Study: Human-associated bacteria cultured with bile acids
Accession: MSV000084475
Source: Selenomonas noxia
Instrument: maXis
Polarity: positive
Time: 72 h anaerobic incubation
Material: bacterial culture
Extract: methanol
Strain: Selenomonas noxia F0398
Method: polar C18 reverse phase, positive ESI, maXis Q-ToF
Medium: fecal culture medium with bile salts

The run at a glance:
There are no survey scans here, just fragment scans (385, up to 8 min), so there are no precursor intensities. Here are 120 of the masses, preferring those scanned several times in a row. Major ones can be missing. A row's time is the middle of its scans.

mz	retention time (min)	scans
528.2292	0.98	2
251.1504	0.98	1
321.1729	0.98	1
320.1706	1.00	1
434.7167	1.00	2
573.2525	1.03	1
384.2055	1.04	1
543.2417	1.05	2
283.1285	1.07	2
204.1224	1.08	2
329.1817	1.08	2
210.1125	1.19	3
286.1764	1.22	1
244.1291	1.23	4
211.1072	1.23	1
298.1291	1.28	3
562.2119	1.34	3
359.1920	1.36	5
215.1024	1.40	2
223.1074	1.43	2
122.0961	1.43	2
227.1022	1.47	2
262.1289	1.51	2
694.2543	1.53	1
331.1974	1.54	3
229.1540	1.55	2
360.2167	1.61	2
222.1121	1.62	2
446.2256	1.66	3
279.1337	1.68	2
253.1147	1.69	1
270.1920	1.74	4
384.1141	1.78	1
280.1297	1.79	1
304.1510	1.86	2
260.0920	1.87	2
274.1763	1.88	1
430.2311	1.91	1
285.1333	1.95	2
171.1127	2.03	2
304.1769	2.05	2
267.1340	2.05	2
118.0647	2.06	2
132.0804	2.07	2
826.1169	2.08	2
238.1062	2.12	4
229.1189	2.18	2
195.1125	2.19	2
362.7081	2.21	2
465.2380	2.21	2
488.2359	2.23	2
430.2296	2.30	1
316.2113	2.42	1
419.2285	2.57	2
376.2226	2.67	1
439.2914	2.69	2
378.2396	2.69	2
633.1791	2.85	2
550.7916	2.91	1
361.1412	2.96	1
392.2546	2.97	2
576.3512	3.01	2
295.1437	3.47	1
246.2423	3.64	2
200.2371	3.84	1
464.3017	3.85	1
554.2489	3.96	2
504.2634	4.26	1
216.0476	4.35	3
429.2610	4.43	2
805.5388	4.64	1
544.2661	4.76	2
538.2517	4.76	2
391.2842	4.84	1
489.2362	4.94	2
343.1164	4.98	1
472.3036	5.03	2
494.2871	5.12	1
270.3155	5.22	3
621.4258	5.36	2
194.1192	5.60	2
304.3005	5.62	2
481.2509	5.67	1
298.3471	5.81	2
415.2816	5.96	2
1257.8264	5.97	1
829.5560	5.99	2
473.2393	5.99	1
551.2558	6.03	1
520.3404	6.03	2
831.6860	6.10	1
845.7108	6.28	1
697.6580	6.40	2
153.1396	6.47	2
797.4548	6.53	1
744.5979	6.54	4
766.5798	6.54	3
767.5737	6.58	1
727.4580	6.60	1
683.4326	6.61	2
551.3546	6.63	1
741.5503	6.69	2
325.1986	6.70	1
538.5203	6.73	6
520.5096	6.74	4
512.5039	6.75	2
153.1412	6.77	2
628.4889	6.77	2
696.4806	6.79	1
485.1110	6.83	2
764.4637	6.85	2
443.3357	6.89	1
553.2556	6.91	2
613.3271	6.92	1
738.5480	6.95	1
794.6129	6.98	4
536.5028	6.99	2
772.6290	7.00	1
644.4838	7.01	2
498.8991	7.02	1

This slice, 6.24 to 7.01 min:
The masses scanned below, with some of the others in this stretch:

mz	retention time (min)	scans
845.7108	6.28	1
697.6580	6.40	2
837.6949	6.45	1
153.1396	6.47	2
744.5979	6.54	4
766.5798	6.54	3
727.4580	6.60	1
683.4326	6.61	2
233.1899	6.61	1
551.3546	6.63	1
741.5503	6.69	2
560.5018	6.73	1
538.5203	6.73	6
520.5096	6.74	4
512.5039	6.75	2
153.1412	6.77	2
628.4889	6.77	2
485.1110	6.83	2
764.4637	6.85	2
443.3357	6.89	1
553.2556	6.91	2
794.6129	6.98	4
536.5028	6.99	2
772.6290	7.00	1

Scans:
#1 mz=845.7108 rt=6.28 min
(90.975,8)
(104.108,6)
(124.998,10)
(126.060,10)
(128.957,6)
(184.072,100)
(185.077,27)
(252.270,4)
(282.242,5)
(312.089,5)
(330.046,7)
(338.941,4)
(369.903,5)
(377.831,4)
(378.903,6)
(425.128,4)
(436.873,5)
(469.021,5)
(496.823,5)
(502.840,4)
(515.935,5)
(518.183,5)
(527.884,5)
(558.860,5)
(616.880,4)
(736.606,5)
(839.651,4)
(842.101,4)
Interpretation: Best ion formula, uncertain: C48H98N2O7P+. Likely class: Glycerophospholipids.
Peaks:
104.108: C5H14NO+
124.998: C4HN2O3+
184.072: C5H15NO4P+
252.270: C17H34N+
282.242: C17H32NO2+

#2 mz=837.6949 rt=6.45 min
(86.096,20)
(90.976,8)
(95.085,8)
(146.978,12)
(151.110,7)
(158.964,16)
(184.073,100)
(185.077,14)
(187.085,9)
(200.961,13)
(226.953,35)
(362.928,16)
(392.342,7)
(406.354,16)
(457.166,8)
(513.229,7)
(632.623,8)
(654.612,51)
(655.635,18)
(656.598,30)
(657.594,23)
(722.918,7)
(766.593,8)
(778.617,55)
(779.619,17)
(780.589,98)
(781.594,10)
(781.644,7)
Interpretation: Losses from the precursor: C3H9N to 778.617. By mass alone: 95.085 C7H11+, 86.096 C5H12N+. No formula scored well. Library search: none.

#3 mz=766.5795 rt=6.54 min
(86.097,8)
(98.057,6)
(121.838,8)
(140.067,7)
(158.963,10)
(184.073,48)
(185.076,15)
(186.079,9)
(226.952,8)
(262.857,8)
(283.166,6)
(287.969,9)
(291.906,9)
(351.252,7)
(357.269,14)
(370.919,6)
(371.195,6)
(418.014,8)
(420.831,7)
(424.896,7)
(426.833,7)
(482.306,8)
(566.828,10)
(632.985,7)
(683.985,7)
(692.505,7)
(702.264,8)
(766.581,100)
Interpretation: By mass alone: 86.097 C5H12N+. No formula scored well. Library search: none.

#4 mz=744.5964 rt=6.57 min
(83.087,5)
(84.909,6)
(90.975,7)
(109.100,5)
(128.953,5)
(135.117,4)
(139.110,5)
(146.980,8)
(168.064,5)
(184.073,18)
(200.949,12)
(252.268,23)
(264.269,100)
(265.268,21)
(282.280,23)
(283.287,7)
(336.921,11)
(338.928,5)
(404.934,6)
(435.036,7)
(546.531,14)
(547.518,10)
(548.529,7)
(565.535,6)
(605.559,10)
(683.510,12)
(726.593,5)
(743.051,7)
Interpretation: Likely the lipid HexCer 36:1;O3 (C42H81NO9, [M+H]+).
Peaks:
83.087: C6H11+
109.100: C8H13+
135.117: C10H15+
168.064: C8H10NO3+
252.268: C17H34N+
264.269: C18H34N+
282.280: C18H36NO+
565.535: C40H69O+
726.593: C42H80NO8+ (loss of H2O)

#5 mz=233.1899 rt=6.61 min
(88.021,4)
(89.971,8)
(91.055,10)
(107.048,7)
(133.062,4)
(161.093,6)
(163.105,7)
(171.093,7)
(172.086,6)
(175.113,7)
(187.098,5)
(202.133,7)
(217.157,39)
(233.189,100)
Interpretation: Best ion formula, uncertain: C16H25O+.
Peaks:
91.055: C7H7+ (loss of C9H18O)
107.048: C7H7O+ (loss of C9H18)
175.113: C12H15O+ (loss of C4H10)
217.157: C15H21O+ (loss of CH4)
233.189: precursor

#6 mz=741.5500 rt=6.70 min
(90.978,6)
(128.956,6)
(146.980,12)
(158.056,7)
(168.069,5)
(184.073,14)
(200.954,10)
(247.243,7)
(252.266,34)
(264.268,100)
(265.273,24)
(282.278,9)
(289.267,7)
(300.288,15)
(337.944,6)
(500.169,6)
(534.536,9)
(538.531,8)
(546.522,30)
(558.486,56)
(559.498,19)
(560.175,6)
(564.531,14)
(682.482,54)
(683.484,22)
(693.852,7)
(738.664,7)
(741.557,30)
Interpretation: Ion C39H79N2NaO7P+, likely [M+Na]+ of C39H79N2O7P; structure open. This scan alone may not settle the call.
Peaks:
247.243: C18H31+
264.268: C18H34N+
282.278: C18H36NO+
300.288: C18H38NO2+
682.482: C36H70NNaO7P+ (loss of C3H9N)
741.557: precursor

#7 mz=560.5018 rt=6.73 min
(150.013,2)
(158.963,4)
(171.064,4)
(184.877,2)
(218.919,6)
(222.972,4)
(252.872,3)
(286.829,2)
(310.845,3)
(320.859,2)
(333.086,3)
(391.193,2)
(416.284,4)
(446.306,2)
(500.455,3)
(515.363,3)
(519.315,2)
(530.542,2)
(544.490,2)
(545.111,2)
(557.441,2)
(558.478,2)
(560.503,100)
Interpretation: Composition C34H67NNaO3+; not identified further. Another ion of the same compound would help confirm this.

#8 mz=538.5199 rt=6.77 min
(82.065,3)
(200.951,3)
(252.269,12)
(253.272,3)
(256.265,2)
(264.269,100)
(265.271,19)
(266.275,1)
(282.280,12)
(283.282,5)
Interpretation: Level 3: Cer 18:1;O2/16:0 | C34H67NO3 | [M+H]+. Double-bond positions are not determined.
Peaks:
252.269: C17H34N+
264.269: C18H34N+
282.280: C18H36NO+

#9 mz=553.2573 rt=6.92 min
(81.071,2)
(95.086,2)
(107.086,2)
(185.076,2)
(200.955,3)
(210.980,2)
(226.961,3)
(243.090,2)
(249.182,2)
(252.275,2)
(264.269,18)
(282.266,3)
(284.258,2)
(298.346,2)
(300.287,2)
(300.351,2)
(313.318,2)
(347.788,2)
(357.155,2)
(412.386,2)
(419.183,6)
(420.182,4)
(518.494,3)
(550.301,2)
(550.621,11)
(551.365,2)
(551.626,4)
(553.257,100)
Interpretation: By mass alone: 107.086 C8H11+, 95.086 C7H11+, 81.071 C6H9+. No formula scored well. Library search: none.

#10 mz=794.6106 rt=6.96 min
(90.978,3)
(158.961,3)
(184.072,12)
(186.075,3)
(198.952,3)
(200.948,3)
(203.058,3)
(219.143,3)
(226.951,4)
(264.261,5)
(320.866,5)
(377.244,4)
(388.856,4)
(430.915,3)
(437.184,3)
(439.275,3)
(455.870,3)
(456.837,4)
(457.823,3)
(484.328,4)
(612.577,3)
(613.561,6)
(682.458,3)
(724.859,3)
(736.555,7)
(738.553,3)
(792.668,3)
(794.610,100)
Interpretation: Best ion formula, uncertain: C46H85NO7P+. This scan alone may not settle the call.

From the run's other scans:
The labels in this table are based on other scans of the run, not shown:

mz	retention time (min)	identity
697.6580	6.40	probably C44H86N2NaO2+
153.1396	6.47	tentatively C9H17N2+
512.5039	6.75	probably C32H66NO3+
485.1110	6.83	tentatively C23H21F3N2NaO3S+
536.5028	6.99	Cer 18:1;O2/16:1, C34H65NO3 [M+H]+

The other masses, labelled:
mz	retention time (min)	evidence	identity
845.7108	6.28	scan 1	tentatively C48H98N2O7P+
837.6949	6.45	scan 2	not assigned
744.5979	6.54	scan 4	likely HexCer 36:1;O3, C42H81NO9 [M+H]+
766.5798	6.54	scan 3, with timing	probably [M+Na]+ of the molecule that gives 744.5979 (likely HexCer 36:1;O3)
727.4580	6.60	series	probably an ethoxylated polymer, one of a series 44.026 Da apart in neutral mass
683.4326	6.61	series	probably an ethoxylated polymer, one of a series 44.026 Da apart in neutral mass
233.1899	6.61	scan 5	tentatively C16H25O+
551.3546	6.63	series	probably an ethoxylated polymer, one of a series 44.026 Da apart in neutral mass
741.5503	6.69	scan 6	probably C39H79N2O7P [M+Na]+
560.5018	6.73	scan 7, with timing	probably [M+Na]+ of the molecule that gives 538.5203 (Cer 18:1;O2/16:0)
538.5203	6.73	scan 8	Cer 18:1;O2/16:0, C34H67NO3 [M+H]+
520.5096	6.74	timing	probably [M+H-H2O]+ of the molecule that gives 538.5203 (Cer 18:1;O2/16:0)
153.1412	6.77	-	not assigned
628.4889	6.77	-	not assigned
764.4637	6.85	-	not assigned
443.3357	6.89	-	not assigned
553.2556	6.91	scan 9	not assigned
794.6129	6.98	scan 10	tentatively C46H85NO7P+
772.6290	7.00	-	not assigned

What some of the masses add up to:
- At 6.54 min, 2 masses probably come from one molecule, likely HexCer 36:1;O3 (C42H81NO9): 744.5979 [M+H]+ and 766.5798 [M+Na]+.
- At 6.73 min, 3 masses probably come from one molecule, Cer 18:1;O2/16:0 (C34H67NO3): 538.5203 [M+H]+, 560.5018 [M+Na]+ and 520.5096 [M+H-H2O]+.